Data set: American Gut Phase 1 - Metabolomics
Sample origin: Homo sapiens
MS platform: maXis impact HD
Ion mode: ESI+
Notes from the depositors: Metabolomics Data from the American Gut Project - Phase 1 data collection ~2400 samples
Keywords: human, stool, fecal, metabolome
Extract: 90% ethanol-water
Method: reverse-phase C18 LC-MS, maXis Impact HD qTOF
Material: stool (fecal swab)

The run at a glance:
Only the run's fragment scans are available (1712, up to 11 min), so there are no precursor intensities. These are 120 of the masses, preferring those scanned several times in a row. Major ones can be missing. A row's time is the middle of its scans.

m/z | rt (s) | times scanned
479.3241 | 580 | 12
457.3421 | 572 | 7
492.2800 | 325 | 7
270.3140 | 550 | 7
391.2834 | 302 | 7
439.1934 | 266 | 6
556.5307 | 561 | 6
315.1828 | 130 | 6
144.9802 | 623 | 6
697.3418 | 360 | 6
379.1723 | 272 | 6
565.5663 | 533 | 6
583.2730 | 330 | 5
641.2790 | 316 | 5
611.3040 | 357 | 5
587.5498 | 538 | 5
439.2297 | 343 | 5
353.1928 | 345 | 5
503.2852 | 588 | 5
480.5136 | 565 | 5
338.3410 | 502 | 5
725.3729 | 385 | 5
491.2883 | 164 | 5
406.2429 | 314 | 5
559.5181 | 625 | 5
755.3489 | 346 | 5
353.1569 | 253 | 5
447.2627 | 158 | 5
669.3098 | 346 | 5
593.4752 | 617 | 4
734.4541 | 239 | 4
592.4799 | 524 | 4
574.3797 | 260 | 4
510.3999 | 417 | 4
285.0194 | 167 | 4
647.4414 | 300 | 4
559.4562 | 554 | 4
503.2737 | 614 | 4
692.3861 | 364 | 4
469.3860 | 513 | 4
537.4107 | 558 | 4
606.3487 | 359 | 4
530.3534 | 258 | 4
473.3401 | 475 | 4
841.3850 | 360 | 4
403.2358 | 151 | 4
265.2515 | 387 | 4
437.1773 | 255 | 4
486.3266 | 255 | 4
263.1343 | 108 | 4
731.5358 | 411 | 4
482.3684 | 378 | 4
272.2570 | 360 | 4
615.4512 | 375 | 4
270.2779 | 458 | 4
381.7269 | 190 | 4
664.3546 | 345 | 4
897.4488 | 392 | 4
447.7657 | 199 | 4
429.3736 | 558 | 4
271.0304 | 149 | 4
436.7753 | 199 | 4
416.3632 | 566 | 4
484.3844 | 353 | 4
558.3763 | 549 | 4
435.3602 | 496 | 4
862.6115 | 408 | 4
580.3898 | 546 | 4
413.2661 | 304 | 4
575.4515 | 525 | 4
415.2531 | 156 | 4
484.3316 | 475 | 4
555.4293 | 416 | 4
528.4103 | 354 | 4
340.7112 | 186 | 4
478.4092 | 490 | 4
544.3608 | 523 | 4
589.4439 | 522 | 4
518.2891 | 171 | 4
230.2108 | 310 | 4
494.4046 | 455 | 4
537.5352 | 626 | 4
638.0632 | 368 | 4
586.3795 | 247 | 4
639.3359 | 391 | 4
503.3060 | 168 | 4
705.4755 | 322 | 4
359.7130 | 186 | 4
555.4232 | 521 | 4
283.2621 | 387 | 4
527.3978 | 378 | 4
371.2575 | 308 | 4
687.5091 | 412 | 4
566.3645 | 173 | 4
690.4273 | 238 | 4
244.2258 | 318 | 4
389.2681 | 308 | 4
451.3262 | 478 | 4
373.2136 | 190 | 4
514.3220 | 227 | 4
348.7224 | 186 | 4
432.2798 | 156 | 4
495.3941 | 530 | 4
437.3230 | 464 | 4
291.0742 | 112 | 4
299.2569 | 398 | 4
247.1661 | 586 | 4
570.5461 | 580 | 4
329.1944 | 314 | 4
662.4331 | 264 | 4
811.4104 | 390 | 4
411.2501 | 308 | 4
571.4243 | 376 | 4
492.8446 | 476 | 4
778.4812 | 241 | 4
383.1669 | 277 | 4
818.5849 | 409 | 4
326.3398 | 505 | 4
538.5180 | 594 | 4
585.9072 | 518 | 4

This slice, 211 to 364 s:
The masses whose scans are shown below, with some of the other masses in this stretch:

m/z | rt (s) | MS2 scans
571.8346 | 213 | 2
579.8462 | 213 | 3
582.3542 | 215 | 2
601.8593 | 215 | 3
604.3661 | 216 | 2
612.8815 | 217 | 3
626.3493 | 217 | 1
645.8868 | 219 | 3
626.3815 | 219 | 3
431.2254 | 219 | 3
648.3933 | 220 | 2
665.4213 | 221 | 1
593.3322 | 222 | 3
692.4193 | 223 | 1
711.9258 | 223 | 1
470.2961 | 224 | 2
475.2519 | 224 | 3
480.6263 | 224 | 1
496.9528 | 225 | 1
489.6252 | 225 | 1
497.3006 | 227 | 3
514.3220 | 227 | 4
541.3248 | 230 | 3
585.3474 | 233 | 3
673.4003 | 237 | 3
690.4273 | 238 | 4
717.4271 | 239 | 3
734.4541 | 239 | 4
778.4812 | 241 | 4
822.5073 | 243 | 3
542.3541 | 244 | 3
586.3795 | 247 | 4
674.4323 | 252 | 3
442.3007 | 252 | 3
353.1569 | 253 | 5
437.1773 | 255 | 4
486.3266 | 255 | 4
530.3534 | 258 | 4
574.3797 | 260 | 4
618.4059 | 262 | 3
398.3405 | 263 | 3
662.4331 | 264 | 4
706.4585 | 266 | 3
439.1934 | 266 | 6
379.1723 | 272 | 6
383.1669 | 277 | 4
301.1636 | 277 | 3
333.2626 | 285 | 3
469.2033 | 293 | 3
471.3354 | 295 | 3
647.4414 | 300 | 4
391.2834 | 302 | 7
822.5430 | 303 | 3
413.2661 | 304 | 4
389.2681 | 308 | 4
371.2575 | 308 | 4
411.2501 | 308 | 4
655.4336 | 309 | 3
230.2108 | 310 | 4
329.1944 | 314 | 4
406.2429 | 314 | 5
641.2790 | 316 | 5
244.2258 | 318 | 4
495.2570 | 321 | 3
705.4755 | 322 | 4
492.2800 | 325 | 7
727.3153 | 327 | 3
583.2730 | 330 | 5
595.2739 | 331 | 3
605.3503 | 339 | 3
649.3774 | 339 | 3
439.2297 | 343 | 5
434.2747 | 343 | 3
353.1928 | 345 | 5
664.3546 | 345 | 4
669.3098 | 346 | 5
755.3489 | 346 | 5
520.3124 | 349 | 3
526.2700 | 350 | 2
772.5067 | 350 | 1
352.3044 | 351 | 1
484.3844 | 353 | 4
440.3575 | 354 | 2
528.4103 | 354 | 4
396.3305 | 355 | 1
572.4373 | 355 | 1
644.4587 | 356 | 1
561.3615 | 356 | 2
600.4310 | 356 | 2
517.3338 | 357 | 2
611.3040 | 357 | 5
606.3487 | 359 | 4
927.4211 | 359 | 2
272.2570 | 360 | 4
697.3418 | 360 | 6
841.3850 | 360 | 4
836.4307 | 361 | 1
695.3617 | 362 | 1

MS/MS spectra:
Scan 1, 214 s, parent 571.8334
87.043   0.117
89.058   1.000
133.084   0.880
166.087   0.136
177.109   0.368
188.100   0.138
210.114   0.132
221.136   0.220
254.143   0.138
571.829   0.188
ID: By mass alone: 87.043 C4H7O2+.

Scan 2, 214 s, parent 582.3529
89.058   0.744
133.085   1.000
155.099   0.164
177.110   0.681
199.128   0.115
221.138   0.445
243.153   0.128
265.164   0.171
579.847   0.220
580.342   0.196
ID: No confident match or formula.

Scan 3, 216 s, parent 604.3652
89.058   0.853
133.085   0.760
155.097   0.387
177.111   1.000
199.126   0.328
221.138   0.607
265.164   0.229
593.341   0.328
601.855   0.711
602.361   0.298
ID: Tentative composition C30H54NO11+. This scan alone may not settle the call.

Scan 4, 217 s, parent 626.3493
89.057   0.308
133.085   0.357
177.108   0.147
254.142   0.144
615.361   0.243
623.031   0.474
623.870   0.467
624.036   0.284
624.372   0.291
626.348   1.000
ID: Tentative composition C30H53NNaO11+. Another ion of the same compound would help confirm this.

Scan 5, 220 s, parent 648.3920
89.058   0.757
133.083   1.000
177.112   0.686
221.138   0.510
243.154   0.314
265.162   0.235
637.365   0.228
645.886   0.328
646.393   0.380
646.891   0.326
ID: Tentative composition C32H58NO12+. This scan alone may not settle the call. Some main peaks are unassigned, so the spectrum may be mixed.

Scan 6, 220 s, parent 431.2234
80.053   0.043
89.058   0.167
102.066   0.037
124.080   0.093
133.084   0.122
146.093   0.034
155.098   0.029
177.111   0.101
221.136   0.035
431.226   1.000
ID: Tentative composition C19H36NaO9+. Another ion of the same compound would help confirm this.

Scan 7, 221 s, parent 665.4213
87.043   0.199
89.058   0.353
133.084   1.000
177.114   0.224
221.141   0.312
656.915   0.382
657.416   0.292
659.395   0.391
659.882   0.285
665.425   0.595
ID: Tentative composition C32H66KO11+. This scan alone may not settle the call. Some main peaks are unassigned, so the spectrum may be mixed.

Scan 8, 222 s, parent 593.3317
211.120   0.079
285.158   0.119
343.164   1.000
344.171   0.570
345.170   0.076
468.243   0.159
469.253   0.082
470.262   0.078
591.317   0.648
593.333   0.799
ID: Ion C33H45N4O6+, likely [M+H]+ of C33H44N4O6; structure open. Confidence 0.84. Likely class: Tetrapyrroles and derivatives.
Possible structures for C33H44N4O6 [M+H]+ (probability): 0.12 CCC1=C(C)C(=O)NC1CC1=NC(=Cc2[nH]c(CC3NC(=O)C(CC)C3C)c(C)c2CCC(=O)O)C(CCC(=O)O)=C1C (in silico); 0.04 CCC=C(C)C(Cc1[nH]c(C=C2N=C(CC3NC(=O)C(C)=C3CC)C(C)=C2CCC(=O)O)c(CCC(=O)O)c1C)NC=O; 0.84 other
Annotated peaks: 285.158 C17H21N2O2+; 343.164 C19H23N2O4+; 344.171 C19H24N2O4+•; 468.243 C30H32N2O3+•; 470.262 C26H36N3O5+; 593.333 C33H45N4O6+ precursor

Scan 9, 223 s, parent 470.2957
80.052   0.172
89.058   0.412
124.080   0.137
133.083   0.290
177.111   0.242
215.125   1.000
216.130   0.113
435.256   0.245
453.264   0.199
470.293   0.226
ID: The ion is C21H44NO10+. This scan alone may not settle the call. Some main peaks are unassigned, so the spectrum may be mixed.

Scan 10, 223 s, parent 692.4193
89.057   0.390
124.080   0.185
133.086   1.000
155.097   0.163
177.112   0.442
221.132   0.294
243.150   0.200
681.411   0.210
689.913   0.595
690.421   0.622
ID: Tentative composition C34H62NO13+. This scan alone may not settle the call.

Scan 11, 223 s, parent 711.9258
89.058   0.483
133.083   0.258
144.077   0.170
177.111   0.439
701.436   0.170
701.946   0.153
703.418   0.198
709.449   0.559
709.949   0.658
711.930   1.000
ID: Unknown.

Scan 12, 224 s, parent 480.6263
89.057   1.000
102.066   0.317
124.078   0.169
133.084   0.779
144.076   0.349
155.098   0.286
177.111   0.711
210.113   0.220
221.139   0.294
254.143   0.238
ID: By mass alone: 144.076 C5H10N3O2+.

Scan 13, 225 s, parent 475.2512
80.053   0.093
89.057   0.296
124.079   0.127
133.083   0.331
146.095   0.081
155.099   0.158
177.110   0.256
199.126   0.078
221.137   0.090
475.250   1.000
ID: Tentative composition C21H40NaO10+. Another ion of the same compound would help confirm this.

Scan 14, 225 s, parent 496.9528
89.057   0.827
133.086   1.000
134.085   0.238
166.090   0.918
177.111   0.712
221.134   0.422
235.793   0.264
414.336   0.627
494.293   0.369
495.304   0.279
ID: No confident match or formula.

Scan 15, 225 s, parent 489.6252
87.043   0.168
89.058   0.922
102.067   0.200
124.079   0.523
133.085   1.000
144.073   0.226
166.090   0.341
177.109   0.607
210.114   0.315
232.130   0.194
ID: By mass alone: 87.043 C4H7O2+.

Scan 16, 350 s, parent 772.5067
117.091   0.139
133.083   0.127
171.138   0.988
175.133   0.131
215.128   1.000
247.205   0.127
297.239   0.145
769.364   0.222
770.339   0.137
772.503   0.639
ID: Ion C37H74NO15+, likely [M+NH4]+ of C37H70O15; structure open. This scan alone may not settle the call. Confidence 0.72.
Annotated peaks: 117.091 C6H13O2+; 171.138 C10H19O2+; 175.133 C9H19O3+; 215.128 C11H19O4+; 247.205 C17H27O+; 772.503 C37H74NO15+ precursor

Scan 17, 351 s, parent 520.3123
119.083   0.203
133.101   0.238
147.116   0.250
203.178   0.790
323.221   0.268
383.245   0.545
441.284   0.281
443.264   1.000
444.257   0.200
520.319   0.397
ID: The ion is C25H46NO10+. This scan alone may not settle the call. Confidence 0.94.
Annotated peaks: 133.101 C10H13+; 147.116 C11H15+; 203.178 C15H23+; 323.221 C19H31O4+; 383.245 C24H33NO3+•; 441.284 C24H41O7+ loss of CH5NO3; 443.264 C23H39O8+ loss of C2H7NO2; 444.257 C22H38NO8+ loss of C3H8O2

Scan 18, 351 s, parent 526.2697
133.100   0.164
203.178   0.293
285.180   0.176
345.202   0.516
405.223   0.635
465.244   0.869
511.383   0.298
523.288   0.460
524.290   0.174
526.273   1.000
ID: By mass alone: 133.100 C10H13+.

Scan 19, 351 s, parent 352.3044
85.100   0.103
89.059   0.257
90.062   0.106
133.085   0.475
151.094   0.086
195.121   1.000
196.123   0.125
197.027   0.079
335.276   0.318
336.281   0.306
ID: Tentative composition C18H42NO5+. This scan alone may not settle the call.

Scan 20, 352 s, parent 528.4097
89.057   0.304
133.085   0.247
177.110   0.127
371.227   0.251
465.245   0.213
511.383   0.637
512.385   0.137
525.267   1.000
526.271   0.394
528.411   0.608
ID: Tentative composition C26H58NO9+. This scan alone may not settle the call. Some main peaks are unassigned, so the spectrum may be mixed.

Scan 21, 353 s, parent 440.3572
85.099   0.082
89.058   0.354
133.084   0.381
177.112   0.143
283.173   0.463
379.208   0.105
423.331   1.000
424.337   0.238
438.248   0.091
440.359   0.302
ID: Ion C22H50NO7+, likely [M+NH4]+ of C22H46O7; structure open. This scan alone may not settle the call. Confidence 0.92.
Possible structures for C22H46O7 [M+NH4]+ (probability): 0.37 CCCCCCCCCCOCCOCCOCCOCCOCCOCCO; 0.04 CCCCCCCCC(C)OCCOCCOCCOCCOCCOCCO (in silico); 0.04 CCCCCC(CCC)COCCOCCOCCOCCOCCOCCO; 0.55 other
Annotated peaks: 283.173 C12H27O7+; 423.331 C22H47O7+ loss of NH3; 440.359 C22H50NO7+ precursor

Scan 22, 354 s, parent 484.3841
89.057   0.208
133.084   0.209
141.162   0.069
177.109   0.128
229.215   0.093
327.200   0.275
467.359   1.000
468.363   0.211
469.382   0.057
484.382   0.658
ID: Ion C24H54NO8+, likely [M+NH4]+ of C24H50O8; structure open. This scan alone may not settle the call. Confidence 0.70.
Possible structures for C24H50O8 [M+NH4]+ (probability): 0.24 CCCCCCCCCCOCCOCCOCCOCCOCCOCCOCCO; 0.04 CCCCCCCCCCC(O)COCCOCCOCCOCCOCCOCCO; 0.72 other
Annotated peaks: 229.215 C14H29O2+; 327.200 C14H31O8+; 467.359 C24H51O8+ loss of NH3; 484.382 C24H54NO8+ precursor

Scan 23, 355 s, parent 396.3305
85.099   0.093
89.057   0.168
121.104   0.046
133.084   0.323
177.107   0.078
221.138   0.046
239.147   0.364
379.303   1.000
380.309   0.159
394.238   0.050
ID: Tentatively 2-[2-[2-[2-(2-decoxyethoxy)ethoxy]ethoxy]ethoxy]ethanol, CCCCCCCCCCOCCOCCOCCOCCOCCO or a related isomer (C20H42O6, [M+NH4]+). Confidence 0.52. Likely class: Organooxygen compounds. This scan alone may not settle the call.
Annotated peaks: 239.147 C10H23O6+; 379.303 C20H43O6+ loss of NH3

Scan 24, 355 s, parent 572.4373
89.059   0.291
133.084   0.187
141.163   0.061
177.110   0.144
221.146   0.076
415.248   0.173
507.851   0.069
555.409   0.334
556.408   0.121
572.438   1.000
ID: Tentative composition C28H62NO10+. This scan alone may not settle the call.

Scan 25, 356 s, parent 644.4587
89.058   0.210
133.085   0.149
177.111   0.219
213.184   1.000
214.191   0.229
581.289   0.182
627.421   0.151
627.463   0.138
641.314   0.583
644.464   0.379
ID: The ion is C31H66NO12+. This scan alone may not settle the call.

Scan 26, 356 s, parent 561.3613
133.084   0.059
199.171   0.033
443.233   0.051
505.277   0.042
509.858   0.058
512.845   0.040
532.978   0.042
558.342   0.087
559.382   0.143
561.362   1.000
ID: The ion is C27H54NaO10+. Another ion of the same compound would help confirm this.

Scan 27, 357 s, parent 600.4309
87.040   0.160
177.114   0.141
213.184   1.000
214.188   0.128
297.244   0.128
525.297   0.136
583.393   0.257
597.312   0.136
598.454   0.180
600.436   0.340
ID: The ion is C29H62NO11+. This scan alone may not settle the call.

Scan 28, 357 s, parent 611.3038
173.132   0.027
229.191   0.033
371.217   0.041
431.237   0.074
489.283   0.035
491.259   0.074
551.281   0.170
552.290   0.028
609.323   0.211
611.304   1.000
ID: Tentative composition C29H48NaO12+. This scan alone may not settle the call. Confidence 0.86.
Annotated peaks: 173.132 C13H17+; 371.217 C21H32NaO4+; 431.237 C23H36NaO6+; 491.259 C25H40NaO8+; 551.281 C27H44NaO10+ loss of C2H4O2; 611.304 C29H48NaO12+ precursor

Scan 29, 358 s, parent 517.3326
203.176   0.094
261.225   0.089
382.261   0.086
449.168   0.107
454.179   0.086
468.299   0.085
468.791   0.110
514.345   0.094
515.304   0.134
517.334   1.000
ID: Tentative composition C29H50NaO4S+.

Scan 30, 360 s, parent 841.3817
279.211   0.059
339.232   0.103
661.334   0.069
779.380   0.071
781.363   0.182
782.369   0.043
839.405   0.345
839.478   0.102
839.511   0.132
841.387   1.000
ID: Tentative composition C39H62NaO18+. Another ion of the same compound would help confirm this.

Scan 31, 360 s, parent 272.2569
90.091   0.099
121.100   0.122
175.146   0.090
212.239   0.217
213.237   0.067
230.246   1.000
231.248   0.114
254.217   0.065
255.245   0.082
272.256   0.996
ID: The ion is C16H34NO2+. This scan alone may not settle the call.

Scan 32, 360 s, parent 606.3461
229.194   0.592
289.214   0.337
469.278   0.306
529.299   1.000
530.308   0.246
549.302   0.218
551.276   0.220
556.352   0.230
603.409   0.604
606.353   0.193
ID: Tentative composition C29H52NO12+. This scan alone may not settle the call. Confidence 0.77.
Annotated peaks: 229.194 C17H25+; 289.214 C19H29O2+; 469.278 C25H41O8+; 529.299 C27H45O10+ loss of C2H7NO2; 530.308 C27H46O10+•; 606.353 C29H52NO12+ precursor

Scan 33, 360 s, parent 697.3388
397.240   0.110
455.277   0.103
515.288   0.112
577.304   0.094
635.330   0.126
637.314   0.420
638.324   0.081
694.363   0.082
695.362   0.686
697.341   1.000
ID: Tentative composition C33H54NaO14+. This scan alone may not settle the call.

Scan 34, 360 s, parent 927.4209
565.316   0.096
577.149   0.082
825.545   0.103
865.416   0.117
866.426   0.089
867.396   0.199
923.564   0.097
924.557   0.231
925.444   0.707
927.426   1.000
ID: Precursor loses C2H4O2 to 867.396.

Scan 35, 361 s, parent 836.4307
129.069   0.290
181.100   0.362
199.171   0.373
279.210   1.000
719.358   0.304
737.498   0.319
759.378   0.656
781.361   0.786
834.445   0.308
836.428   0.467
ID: Tentative composition C39H66NO18+. This scan alone may not settle the call.

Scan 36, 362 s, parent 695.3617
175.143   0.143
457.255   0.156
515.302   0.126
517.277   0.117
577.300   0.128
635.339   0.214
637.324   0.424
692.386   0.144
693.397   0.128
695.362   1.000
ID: The ion is C36H55O13+. This scan alone may not settle the call.

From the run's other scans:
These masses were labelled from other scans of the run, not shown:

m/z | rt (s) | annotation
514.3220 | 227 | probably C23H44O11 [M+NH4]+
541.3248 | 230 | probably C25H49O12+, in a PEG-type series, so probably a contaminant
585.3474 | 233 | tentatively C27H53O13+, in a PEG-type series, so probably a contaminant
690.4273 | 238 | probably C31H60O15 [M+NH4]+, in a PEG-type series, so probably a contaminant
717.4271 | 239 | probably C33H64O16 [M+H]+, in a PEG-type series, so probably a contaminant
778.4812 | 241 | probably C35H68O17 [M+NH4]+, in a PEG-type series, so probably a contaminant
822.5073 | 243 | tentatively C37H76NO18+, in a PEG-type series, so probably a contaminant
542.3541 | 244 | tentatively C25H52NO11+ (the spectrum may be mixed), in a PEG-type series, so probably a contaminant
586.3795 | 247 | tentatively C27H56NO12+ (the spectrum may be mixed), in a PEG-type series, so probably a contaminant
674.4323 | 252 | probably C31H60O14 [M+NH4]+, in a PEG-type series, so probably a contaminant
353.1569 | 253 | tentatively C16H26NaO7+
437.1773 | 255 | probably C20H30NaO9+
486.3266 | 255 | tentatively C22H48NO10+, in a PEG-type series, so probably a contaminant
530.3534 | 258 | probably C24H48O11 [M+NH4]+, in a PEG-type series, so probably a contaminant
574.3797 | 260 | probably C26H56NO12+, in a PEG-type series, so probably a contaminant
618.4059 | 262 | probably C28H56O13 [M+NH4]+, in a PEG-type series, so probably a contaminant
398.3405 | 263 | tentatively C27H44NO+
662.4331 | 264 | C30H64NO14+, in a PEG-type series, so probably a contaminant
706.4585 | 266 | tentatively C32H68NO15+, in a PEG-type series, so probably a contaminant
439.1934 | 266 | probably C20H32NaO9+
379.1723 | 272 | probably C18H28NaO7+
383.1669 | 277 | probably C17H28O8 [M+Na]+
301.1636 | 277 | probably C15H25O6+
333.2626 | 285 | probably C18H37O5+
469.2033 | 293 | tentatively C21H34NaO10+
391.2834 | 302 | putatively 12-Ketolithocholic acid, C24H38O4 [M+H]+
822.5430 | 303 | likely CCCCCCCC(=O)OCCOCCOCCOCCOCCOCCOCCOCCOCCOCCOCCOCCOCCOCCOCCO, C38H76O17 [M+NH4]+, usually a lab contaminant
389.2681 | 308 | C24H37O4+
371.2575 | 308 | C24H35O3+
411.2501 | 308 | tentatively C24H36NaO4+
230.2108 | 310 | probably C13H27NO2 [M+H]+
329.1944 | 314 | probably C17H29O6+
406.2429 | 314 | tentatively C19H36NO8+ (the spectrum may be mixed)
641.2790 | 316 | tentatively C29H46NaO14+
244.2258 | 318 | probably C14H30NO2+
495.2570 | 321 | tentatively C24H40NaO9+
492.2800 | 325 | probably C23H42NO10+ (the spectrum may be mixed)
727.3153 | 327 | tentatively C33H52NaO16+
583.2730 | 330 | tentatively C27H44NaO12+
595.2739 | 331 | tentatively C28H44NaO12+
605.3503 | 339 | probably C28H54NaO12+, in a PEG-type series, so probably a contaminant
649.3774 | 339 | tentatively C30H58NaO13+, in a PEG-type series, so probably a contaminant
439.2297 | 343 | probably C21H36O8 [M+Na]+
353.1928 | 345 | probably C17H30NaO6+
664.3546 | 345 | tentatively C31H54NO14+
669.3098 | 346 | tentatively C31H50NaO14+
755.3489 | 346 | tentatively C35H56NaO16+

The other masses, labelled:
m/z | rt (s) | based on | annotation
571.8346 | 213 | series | likely a PEG-type polymer or detergent, one of a series with steps of C2H4O
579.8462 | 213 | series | likely a PEG-type polymer or detergent, one of a series with steps of C2H4O
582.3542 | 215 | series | likely a PEG-type polymer or detergent, one of a series with steps of C2H4O
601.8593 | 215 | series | likely a PEG-type polymer or detergent, one of a series with steps of C2H4O
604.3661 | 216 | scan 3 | tentatively C30H54NO11+, in a PEG-type series, so probably a contaminant
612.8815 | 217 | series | likely a PEG-type polymer or detergent, one of a series with steps of C2H4O
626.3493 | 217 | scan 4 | tentatively C30H53NNaO11+
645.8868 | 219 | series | likely a PEG-type polymer or detergent, one of a series with steps of C2H4O
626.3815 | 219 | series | likely a PEG-type polymer or detergent, one of a series with steps of C2H4O
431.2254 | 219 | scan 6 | tentatively C19H36NaO9+
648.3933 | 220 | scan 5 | tentatively C32H58NO12+ (the spectrum may be mixed), in a PEG-type series, so probably a contaminant
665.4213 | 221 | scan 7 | tentatively C32H66KO11+ (the spectrum may be mixed)
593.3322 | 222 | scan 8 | probably C33H44N4O6 [M+H]+
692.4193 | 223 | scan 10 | tentatively C34H62NO13+, in a PEG-type series, so probably a contaminant
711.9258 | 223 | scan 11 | unknown
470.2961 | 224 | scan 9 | probably C21H44NO10+ (the spectrum may be mixed)
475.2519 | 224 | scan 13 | tentatively C21H40NaO10+
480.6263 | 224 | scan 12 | unknown
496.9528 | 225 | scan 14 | unknown
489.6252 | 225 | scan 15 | unknown
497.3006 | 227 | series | likely a PEG-type polymer or detergent, one of a series with steps of C2H4O
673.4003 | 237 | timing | probably [M+H]+ of the molecule that gives 690.4273 (C31H60O15), in a PEG-type series, so probably a contaminant
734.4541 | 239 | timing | probably [M+NH4]+ of the molecule that gives 717.4271 (C33H64O16), in a PEG-type series, so probably a contaminant
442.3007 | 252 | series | likely a PEG-type polymer or detergent, one of a series with steps of C2H4O
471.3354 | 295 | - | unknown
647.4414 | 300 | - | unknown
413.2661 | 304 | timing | probably [M+Na]+ of the molecule that gives 391.2834 (putatively 12-Ketolithocholic acid)
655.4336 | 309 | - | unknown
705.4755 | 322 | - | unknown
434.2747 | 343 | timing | probably [M+NH4]+ of the molecule that gives 439.2297 (C21H36O8)
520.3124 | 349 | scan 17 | probably C25H46NO10+
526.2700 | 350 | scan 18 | unknown
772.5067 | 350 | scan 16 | probably C37H70O15 [M+NH4]+
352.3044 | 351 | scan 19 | tentatively C18H42NO5+, in a PEG-type series, so probably a contaminant
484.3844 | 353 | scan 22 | probably C24H50O8 [M+NH4]+, in a PEG-type series, so probably a contaminant
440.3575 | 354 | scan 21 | probably C22H46O7 [M+NH4]+, in a PEG-type series, so probably a contaminant
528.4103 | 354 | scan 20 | tentatively C26H58NO9+ (the spectrum may be mixed), in a PEG-type series, so probably a contaminant
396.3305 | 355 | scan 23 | tentatively 2-[2-[2-[2-(2-decoxyethoxy)ethoxy]ethoxy]ethoxy]ethanol or an isomer, C20H42O6 [M+NH4]+, usually a lab contaminant
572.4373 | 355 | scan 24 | tentatively C28H62NO10+, in a PEG-type series, so probably a contaminant
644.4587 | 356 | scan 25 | probably C31H66NO12+
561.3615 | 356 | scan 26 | probably C27H54NaO10+
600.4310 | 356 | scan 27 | probably C29H62NO11+
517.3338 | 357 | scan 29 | tentatively C29H50NaO4S+
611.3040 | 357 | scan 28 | tentatively C29H48NaO12+
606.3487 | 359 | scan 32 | tentatively C29H52NO12+
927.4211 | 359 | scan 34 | unknown
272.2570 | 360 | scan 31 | probably C16H34NO2+
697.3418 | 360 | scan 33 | tentatively C33H54NaO14+
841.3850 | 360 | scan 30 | tentatively C39H62NaO18+
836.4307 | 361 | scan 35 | tentatively C39H66NO18+
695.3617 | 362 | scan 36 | probably C36H55O13+

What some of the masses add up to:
- At 238 s, 2 masses probably come from one molecule, C31H60O15, in a PEG-type series, so probably a contaminant: 690.4273 [M+NH4]+ and 673.4003 [M+H]+.
- At 239 s, 2 masses probably come from one molecule, C33H64O16, in a PEG-type series, so probably a contaminant: 717.4271 [M+H]+ and 734.4541 [M+NH4]+.
- At 302 s, 2 masses probably come from one molecule, putatively 12-Ketolithocholic acid (C24H38O4): 391.2834 [M+H]+ and 413.2661 [M+Na]+.
- At 343 s, 2 masses probably come from one molecule, C21H36O8: 439.2297 [M+Na]+ and 434.2747 [M+NH4]+.